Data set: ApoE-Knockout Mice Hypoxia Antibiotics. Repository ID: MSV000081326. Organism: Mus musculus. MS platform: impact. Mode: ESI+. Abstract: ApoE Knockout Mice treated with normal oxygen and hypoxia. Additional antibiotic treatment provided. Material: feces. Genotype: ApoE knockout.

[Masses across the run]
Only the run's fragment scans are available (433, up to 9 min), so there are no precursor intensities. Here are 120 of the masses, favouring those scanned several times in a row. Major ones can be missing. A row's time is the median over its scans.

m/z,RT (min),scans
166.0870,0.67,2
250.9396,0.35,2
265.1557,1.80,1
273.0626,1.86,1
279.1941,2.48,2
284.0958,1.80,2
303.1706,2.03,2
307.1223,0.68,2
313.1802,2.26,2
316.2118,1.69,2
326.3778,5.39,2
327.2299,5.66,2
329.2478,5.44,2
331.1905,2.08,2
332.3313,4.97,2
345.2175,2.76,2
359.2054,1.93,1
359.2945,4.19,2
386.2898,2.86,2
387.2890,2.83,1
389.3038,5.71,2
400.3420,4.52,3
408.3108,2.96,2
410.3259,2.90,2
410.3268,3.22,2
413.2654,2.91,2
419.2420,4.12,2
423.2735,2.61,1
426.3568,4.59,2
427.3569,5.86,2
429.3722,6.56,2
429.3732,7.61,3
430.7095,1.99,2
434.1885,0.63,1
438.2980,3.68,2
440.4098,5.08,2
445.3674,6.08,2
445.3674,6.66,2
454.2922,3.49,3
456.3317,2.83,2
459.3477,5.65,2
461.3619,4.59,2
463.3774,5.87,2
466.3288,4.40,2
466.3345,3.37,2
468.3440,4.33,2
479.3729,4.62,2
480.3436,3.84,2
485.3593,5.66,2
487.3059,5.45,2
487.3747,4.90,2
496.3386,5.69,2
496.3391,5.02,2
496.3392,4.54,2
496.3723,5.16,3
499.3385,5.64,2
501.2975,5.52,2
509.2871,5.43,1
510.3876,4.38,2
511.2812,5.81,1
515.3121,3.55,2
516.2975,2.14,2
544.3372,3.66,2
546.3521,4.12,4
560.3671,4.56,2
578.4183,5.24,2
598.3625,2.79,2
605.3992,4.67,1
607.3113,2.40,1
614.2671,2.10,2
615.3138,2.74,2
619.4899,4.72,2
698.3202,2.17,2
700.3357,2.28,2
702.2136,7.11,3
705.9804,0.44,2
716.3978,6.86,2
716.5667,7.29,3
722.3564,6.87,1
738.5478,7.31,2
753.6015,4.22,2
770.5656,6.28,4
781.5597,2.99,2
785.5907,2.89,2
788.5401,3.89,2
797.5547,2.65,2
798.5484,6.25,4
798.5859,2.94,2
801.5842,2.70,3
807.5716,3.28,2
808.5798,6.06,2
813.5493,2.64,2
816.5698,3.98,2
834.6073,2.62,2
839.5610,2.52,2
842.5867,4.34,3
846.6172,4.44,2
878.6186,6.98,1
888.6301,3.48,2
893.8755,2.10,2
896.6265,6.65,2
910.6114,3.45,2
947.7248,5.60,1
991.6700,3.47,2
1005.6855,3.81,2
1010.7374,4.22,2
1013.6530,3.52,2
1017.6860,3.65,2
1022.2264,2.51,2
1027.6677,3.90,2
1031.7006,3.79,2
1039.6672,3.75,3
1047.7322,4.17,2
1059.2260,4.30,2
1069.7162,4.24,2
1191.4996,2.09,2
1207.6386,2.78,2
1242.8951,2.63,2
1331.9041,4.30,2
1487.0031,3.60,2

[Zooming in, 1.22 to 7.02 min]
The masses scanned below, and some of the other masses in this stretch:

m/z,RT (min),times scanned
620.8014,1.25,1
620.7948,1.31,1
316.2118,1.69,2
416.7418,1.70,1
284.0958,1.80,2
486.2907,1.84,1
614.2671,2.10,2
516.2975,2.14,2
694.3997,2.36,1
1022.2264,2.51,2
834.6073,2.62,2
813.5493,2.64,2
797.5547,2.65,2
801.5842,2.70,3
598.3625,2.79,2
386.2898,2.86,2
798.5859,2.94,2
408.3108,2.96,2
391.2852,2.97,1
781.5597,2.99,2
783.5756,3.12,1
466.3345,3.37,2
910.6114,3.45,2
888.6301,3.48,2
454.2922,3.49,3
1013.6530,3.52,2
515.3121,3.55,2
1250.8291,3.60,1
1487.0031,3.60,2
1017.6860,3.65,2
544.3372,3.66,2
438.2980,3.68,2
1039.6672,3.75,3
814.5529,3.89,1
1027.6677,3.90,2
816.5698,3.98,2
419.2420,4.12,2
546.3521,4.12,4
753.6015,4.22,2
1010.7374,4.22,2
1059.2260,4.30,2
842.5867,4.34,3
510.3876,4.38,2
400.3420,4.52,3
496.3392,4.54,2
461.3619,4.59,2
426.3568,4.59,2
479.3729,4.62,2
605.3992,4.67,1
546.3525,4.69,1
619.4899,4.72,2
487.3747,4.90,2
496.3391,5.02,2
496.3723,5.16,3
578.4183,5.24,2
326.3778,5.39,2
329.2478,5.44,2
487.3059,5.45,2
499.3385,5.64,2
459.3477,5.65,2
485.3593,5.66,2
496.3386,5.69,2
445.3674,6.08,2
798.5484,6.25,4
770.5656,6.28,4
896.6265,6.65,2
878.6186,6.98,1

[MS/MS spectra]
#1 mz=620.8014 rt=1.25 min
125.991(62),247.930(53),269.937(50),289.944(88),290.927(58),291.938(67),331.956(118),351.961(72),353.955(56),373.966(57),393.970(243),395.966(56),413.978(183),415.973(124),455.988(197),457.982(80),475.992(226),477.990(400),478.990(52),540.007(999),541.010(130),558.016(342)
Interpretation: Reads as inorganic or metal-containing ion. (p = 0.80)

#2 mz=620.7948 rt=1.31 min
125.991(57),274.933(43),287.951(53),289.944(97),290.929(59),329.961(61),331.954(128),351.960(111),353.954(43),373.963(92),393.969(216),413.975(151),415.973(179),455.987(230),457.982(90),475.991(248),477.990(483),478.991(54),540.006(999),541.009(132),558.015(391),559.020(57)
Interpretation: Reads as inorganic or metal-containing ion. (p = 0.80)

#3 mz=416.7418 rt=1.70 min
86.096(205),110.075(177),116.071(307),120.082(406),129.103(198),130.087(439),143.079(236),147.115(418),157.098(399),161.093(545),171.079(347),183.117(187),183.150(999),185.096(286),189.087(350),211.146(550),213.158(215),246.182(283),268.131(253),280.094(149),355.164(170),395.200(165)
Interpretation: Small ions: 129.103 C6H13N2O+, 120.082 C8H10N+, 116.071 C5H10NO2+, 86.096 C5H12N+. No formula scored well. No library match.

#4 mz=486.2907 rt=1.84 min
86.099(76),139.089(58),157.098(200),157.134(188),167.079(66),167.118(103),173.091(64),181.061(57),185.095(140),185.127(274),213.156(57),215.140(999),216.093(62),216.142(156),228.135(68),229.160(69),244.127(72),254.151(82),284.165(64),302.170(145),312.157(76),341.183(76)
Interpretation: Ion C22H40N5O7+, likely [M+H]+ of C22H39N5O7; structure open. (p = 0.80). Class: Polypeptides. A better scan would help confirm this.
Peaks:
- 157.098: C7H13N2O2+
- 157.134: C8H17N2O+
- 167.118: C9H15N2O+
- 181.061: C8H9N2O3+
- 185.095: C11H11N3+•
- 215.140: C10H19N2O3+
- 228.135: C10H18N3O3+
- 229.160: C16H21O+
- 244.127: C5H18N5O6+
- 254.151: C12H20N3O3+
- 302.170: C13H24N3O5+
- 341.183: C15H25N4O5+

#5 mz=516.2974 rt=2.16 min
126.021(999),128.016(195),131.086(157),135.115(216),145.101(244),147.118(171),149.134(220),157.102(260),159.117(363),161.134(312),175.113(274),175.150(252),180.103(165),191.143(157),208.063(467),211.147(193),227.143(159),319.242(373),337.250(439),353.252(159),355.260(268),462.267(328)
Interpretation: Tentatively taurohyocholic acid, CC(CCC(=O)NCCS(=O)(=O)O)C1CCC2C3C(O)C(O)C4CC(O)CCC4(C)C3CCC12C (C26H45NO7S, [M+H]+). (p = 0.54). Class: Steroids and steroid derivatives.
Chance of each structure for C26H45NO7S [M+H]+:
- taurohyocholic acid, CC(CCC(=O)NCCS(=O)(=O)O)C1CCC2C3C(O)C(O)C4CC(O)CCC4(C)C3CCC12C: 0.54
- CC(CCC(=O)NCCS(=O)(=O)O)C1CCC2C3(O)CCC4CC(O)CCC4(C)C3CC(O)C12C: 0.07
- CC(CCC(=O)NCCS(=O)(=O)O)C1CCC2C3C(O)CC4CC(O)CCC4(C)C3(O)CCC12C: 0.04
- CC(CCC(=O)NCCS(=O)(=O)O)C1CCC2C3CC(O)C4CC(O)CCC4(C)C3CC(O)C12C: 0.03
- other: 0.32
Peaks:
- 126.021: C2H8NO3S+
- 128.016: C5H6NOS+
- 131.086: C10H11+
- 145.101: C11H13+
- 147.118: C11H15+
- 157.102: C12H13+
- 159.117: C12H15+
- 161.134: C12H17+
- 175.113: C12H15O+
- 180.103: C10H14NO2+
- 191.143: C13H19O+
- 208.063: C7H14NO4S+
- 227.143: C16H19O+
- 319.242: C24H31+
- 462.267: C26H40NO4S+

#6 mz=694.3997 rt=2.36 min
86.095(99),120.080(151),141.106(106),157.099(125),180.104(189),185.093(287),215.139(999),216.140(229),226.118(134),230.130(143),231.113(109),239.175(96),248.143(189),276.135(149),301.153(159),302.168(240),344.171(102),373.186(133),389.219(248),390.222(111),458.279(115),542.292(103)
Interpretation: Small ions: 120.080 C8H10N+. No formula scored well. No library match.

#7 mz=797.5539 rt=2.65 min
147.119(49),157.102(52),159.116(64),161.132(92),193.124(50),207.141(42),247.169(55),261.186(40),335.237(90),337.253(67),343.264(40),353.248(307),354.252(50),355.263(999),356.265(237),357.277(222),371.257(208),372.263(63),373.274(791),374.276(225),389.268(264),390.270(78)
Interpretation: Small ions: 161.132 C12H17+, 157.102 C12H13+. No formula scored well. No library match.

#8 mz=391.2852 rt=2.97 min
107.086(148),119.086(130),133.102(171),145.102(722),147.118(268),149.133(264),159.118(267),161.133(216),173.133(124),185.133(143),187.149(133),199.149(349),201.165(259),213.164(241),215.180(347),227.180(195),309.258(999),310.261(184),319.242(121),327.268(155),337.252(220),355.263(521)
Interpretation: C24H38O4, seen as [M+H]+. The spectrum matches 12-Ketolithocholic acid, C1CC2C(CC(=O)C3(C)C(C(C)CCC(=O)O)CCC23)C2(C)CCC(O)CC12 (MSI level 2). Compound class: Steroids and steroid derivatives.
Peaks:
- 107.086: C8H11+
- 119.086: C9H11+
- 133.102: C10H13+
- 145.102: C11H13+
- 147.118: C11H15+
- 149.133: C11H17+
- 159.118: C12H15+
- 161.133: C12H17+
- 173.133: C13H17+
- 185.133: C14H17+
- 187.149: C14H19+
- 199.149: C15H19+
- 201.165: C15H21+
- 213.164: C16H21+
- 215.180: C16H23+
- 227.180: C17H23+
- 309.258: C23H33+
- 319.242: C24H31+
- 327.268: C23H35O+
- 337.252: C24H33O+
- 355.263: C24H35O2+

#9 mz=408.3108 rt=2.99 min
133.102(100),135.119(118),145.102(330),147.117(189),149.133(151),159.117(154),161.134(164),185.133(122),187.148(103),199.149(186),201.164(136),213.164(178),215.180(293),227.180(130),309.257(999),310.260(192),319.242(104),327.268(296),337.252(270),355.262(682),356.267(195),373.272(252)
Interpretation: Comes out with scan 8, and together they fit one molecule, C24H38O4, as [M+H]+ there and [M+NH4]+ here. Tentatively 12-Ketolithocholic acid, CC(CCC(=O)O)C1CCC2C3CCC4CC(O)CCC4(C)C3CC(=O)C12C (C24H38O4, [M+NH4]+). (p = 0.56). Class: Steroids and steroid derivatives.
Chance of each structure for C24H38O4 [M+NH4]+:
- 12-Ketolithocholic acid, CC(CCC(=O)O)C1CCC2C3CCC4CC(O)CCC4(C)C3CC(=O)C12C: 0.56
- 7beta-Hydroxy-12-oxo-5beta-cholan-24-oic Acid, CC(CCC(=O)O)C1CCC2C3C(O)CC4CCCCC4(C)C3CC(=O)C12C: 0.07
- 3a,7k-chenodeoxy-cholic-acid, CC(CCC(=O)O)C1CCC2C3C(=O)CC4CC(O)CCC4(C)C3CCC12C: 0.06
- other: 0.31
Peaks:
- 133.102: C10H13+
- 145.102: C11H13+
- 147.117: C11H15+
- 149.133: C11H17+
- 159.117: C12H15+
- 185.133: C14H17+
- 187.148: C14H19+
- 199.149: C15H19+
- 201.164: C15H21+
- 213.164: C16H21+
- 215.180: C16H23+
- 309.257: C23H33+
- 319.242: C24H31+
- 327.268: C23H35O+
- 337.252: C24H33O+
- 355.262: C24H35O2+
- 373.272: C24H37O3+

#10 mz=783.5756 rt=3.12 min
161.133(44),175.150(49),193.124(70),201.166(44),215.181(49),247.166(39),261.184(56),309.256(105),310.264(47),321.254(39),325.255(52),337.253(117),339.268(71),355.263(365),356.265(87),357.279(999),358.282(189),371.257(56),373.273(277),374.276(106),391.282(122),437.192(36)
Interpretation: [M+H]+ of C48H78O8; a weak lead is CC(CCC(=O)O)C1CCC2C3C(O)CC4CC(OC(=O)CCC(C)C5CCC6C7C(O)CC8CC(O)CCC8(C)C7CC(O)C56C)CCC4(C)C3CCC12C or something close to it. (p = 0.51).
Chance of each structure for C48H78O8 [M+H]+:
- CC(CCC(=O)O)C1CCC2C3C(O)CC4CC(OC(=O)CCC(C)C5CCC6C7C(O)CC8CC(O)CCC8(C)C7CC(O)C56C)CCC4(C)C3CCC12C: 0.38
- CC(CCC(=O)OC1CCC2(C)C(C1)CC(O)C1C2CC(O)C2(C)C(C(C)CCC(=O)O)CCC12)C1CCC2C3CCC4CC(O)CCC4(C)C3CC(O)C12C: 0.10
- CC(CCC(=O)OC1CCC2(C)C(C1)CC(O)C1C2CC(O)C2(C)C(C(C)CCC(=O)O)CCC12)C1CCC2C3C(O)CC4CC(O)CCC4(C)C3CCC12C: 0.07
- other: 0.45
Peaks:
- 161.133: C12H17+
- 193.124: C12H17O2+
- 215.181: C16H23+
- 261.184: C17H25O2+
- 325.255: C23H33O+
- 337.253: C24H33O+
- 339.268: C24H35O+
- 355.263: C24H35O2+
- 357.279: C24H37O2+
- 371.257: C24H35O3+
- 373.273: C24H37O3+

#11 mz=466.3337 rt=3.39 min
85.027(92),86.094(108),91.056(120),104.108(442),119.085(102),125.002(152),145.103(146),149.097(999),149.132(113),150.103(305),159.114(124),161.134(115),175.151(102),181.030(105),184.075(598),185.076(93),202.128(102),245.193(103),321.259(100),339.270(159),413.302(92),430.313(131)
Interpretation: Neutral losses: 2 H2O to 430.313. Small ions: 104.108 C5H14NO+. No formula scored well. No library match.

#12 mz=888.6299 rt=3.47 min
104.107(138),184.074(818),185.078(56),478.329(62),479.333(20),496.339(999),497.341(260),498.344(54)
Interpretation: Ion C48H91NO11P+, likely [M+H]+ of C48H90NO11P; structure open. (p = 0.75).
Chance of each structure for C48H90NO11P [M+H]+:
- CCCCCCCCCCCCCCCCCCCC(=O)OCC(COP(=O)([O-])OCC[N+](C)(C)C)OC(=O)CCCCCCC1C(O)CC(=O)C1C=CC(O)CCCCC: 0.04
- CCCCCCCCCCCCCCCCCCCC(=O)OC(COC(=O)CCCCCCC1C(O)CC(=O)C1C=CC(O)CCCCC)COP(=O)([O-])OCC[N+](C)(C)C: 0.04
- CCCCCCCCCCCCCCCC(=O)OCC(COP(=O)([O-])OCC[N+](C)(C)C)OC(=O)CCCCCCCCCCC1C(=O)CC(O)C1C=CC(O)CCCCC (in silico): 0.03
- other: 0.89
Peaks:
- 104.107: C5H14NO+
- 184.074: C5H15NO4P+
- 478.329: C24H49NO6P+
- 496.339: C24H51NO7P+

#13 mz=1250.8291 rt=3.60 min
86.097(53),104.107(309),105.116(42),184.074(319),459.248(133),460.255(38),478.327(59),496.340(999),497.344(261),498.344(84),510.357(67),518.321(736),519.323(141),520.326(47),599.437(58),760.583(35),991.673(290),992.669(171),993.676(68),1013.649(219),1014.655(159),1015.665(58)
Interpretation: Small ions: 104.107 C5H14NO+, 86.097 C5H12N+. No formula scored well. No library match.

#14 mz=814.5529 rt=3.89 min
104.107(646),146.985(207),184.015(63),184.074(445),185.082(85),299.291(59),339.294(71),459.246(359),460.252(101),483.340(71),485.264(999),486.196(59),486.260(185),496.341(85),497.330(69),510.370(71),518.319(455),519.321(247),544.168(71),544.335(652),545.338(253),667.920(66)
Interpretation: Ion formula probably C44H81NO10P+. (p = 0.54).
Peaks:
- 104.107: C5H14NO+
- 146.985: C4H4O4P+
- 184.074: C5H15NO4P+
- 185.082: C9H13O4+
- 496.341: C24H51NO7P+
- 510.370: C29H53NO4P+

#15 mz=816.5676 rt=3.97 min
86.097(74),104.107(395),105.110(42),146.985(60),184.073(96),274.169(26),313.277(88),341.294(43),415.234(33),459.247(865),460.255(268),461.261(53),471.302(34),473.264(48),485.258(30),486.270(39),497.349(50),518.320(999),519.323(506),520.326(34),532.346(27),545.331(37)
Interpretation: Small ions: 104.107 C5H14NO+, 86.097 C5H12N+. No formula scored well. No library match.

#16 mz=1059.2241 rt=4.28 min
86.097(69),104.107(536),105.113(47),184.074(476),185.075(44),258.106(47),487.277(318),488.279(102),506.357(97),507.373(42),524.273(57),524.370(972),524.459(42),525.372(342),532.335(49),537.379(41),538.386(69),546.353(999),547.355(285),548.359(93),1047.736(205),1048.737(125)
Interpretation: Small ions: 104.107 C5H14NO+, 86.097 C5H12N+. No formula scored well. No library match.

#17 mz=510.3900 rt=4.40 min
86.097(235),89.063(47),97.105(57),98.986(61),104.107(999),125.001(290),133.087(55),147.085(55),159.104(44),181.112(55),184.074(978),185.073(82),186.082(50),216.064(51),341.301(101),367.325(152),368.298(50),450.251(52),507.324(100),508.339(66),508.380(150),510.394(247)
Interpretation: Likely the lipid LPC O-18:0 (C26H56NO6P, [M+H]+). (p = 0.71).
Peaks:
- 86.097: C5H12N+
- 104.107: C5H14NO+
- 125.001: C2H6O4P+
- 184.074: C5H15NO4P+
- 216.064: C5H15NO6P+
- 510.394: precursor

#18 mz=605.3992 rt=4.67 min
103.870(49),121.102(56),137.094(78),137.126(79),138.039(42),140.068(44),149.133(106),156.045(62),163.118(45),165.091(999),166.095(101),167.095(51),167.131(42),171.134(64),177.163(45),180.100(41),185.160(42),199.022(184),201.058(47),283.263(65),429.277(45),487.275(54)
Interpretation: Ion formula C35H57O8+; adduct and structure open. A better scan would help confirm this. (p = 0.92).
Peaks:
- 121.102: C9H13+
- 149.133: C11H17+
- 165.091: C10H13O2+
- 283.263: C18H35O2+

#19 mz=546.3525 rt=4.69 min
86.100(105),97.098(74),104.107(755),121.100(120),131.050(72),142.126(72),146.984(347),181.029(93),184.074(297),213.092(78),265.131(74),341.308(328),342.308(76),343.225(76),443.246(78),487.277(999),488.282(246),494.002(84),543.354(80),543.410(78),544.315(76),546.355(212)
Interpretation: Tentatively the lipid LPC 18:0 (C26H54NO7P, [M+Na]+). (p = 0.50).
Peaks:
- 104.107: C5H14NO+
- 131.050: C9H7O+
- 146.984: C4H4O4P+
- 213.092: C14H13O2+
- 343.225: C15H36O6P+
- 546.355: precursor

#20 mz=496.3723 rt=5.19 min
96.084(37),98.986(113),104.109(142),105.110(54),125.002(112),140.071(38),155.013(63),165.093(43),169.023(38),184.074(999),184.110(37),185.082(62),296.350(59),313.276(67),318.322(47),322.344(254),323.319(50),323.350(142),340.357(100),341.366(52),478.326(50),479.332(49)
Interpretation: Ion C25H55NO6P+, likely [M+H]+ of C25H54NO6P; structure open. A better scan would help confirm this. (p = 0.75).
Chance of each structure for C25H54NO6P [M+H]+:
- 1-O-hexadecyl-2-C-methyl-3-phosphatidylcholine, CCCCCCCCCCCCCCCCOCC(C)(O)COP(=O)([O-])OCC[N+](C)(C)C: 0.42
- 1-O-Hexadecyl-2-O-methyl-rac-glycero-3-phosphocholine, CCCCCCCCCCCCCCCCOCC(COP(=O)([O-])OCC[N+](C)(C)C)OC: 0.05
- other: 0.53
Peaks:
- 184.074: C5H15NO4P+
- 313.276: C19H37O3+
- 340.357: C22H46NO+

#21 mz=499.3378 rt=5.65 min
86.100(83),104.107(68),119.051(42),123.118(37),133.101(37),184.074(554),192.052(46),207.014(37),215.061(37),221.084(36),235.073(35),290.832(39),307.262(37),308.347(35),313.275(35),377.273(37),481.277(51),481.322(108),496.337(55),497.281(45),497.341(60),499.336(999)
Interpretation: Small ions: 133.101 C10H13+, 123.118 C9H15+, 104.107 C5H14NO+. No formula scored well. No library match.

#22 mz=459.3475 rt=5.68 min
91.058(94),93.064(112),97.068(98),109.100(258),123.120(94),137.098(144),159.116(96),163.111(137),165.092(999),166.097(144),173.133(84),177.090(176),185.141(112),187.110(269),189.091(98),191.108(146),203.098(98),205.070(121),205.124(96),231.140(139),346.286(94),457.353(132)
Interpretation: Ion formula probably C29H47O4+. (p = 0.77). Class: Prenol lipids.
Peaks:
- 109.100: C8H13+
- 159.116: C12H15+
- 163.111: C11H15O+
- 165.092: C10H13O2+
- 173.133: C13H17+
- 189.091: C12H13O2+
- 191.108: C12H15O2+
- 205.124: C13H17O2+
- 231.140: C15H19O2+

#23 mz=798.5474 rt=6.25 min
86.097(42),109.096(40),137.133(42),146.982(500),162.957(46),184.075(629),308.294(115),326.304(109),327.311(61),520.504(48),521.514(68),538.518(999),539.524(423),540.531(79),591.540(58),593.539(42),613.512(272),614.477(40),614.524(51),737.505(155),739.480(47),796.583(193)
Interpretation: Likely the lipid PI-Cer 34:0;O3 (C40H80NO12P, [M+H]+). (p = 0.71).
Peaks:
- 86.097: C5H12N+
- 137.133: C10H17+
- 184.075: C5H15NO4P+
- 308.294: C20H38NO+
- 538.518: C34H68NO3+
- 613.512: C39H67NO4+•
- 739.480: C37H72O12P+

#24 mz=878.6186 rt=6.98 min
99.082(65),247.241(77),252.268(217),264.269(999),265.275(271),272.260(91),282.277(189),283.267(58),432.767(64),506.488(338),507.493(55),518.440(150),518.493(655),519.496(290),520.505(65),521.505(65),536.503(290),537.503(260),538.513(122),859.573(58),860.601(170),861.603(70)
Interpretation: Tentatively the lipid Hex2Cer 34:1;O3 (C46H87NO14, [M+H]+). A better scan would help confirm this. (p = 0.69).
Peaks:
- 99.082: C6H11O+
- 252.268: C17H34N+
- 264.269: C18H34N+
- 272.260: C16H34NO2+
- 518.440: C29H60NO6+
- 518.493: C34H64NO2+
- 536.503: C34H66NO3+

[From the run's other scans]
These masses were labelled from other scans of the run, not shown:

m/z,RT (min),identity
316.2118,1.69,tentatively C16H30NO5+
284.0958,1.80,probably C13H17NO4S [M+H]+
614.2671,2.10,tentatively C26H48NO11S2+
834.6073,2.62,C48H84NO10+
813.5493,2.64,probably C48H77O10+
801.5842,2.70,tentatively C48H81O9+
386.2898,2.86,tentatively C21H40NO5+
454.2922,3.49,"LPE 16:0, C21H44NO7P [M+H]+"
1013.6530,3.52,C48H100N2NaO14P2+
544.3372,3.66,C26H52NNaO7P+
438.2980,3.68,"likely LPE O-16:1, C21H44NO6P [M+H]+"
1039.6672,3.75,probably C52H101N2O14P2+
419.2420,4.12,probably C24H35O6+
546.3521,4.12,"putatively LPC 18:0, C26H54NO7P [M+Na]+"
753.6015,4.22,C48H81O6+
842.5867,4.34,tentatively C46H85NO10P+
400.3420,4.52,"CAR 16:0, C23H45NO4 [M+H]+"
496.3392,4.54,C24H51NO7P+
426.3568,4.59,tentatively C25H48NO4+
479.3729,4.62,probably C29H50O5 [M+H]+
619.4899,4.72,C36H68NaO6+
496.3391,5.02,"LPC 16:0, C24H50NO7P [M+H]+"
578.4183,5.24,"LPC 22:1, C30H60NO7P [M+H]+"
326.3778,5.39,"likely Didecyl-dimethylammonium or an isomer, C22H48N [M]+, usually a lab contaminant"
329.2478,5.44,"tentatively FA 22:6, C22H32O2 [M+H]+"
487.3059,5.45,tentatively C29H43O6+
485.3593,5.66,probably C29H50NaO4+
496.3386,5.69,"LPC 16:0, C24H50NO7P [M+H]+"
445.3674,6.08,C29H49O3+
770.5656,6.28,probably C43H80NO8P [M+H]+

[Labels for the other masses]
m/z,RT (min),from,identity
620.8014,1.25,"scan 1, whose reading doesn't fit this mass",no label
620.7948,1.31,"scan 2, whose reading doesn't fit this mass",no label
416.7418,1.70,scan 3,no label
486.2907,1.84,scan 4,probably C22H39N5O7 [M+H]+
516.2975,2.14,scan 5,"tentatively taurohyocholic acid, C26H45NO7S [M+H]+"
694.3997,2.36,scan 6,no label
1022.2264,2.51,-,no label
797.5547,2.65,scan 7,no label
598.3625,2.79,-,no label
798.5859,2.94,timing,probably [2M+NH4]+ of the molecule that gives 391.2852 (putatively 12-Ketolithocholic acid)
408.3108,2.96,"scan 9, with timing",probably [M+NH4]+ of the molecule that gives 391.2852 (putatively 12-Ketolithocholic acid)
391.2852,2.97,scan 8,"putatively 12-Ketolithocholic acid, C24H38O4 [M+H]+"
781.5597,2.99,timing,probably [2M+H]+ of the molecule that gives 391.2852 (putatively 12-Ketolithocholic acid)
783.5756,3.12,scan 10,"tentatively CC(CCC(=O)O)C1CCC2C3C(O)CC4CC(OC(=O)CCC(C)C5CCC6C7C(O)CC8CC(O)CCC8(C)C7CC(O)C56C)CCC4(C)C3CCC12C or an isomer, C48H78O8 [M+H]+"
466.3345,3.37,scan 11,no label
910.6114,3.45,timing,probably [M+Na]+ of the molecule that gives 888.6301 (C48H90NO11P)
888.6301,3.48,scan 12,probably C48H90NO11P [M+H]+
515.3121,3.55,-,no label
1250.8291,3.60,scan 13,no label
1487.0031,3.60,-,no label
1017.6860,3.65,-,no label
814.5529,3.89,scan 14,tentatively C44H81NO10P+
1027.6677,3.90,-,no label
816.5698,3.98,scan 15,no label
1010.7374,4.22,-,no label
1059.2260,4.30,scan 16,no label
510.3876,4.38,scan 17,"likely LPC O-18:0, C26H56NO6P [M+H]+"
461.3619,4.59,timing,probably [M+H-H2O]+ of the molecule that gives 479.3729 (C29H50O5)
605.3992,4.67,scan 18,probably C35H57O8+
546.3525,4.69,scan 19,"tentatively LPC 18:0, C26H54NO7P [M+Na]+"
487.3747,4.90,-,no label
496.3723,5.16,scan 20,probably C25H54NO6P [M+H]+
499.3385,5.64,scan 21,no label
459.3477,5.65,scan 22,tentatively C29H47O4+
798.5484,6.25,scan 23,"likely PI-Cer 34:0;O3, C40H80NO12P [M+H]+"
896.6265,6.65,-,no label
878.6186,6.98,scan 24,"tentatively Hex2Cer 34:1;O3, C46H87NO14 [M+H]+"

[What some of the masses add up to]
- At 2.97 min, 4 masses probably come from one molecule, putatively 12-Ketolithocholic acid (C24H38O4): 391.2852 [M+H]+, 408.3108 [M+NH4]+, 781.5597 [2M+H]+ and 798.5859 [2M+NH4]+.
- At 3.48 min, 2 masses probably come from one molecule, C48H90NO11P: 888.6301 [M+H]+ and 910.6114 [M+Na]+.
- At 4.62 min, 2 masses probably come from one molecule, C29H50O5: 479.3729 [M+H]+ and 461.3619 [M+H-H2O]+.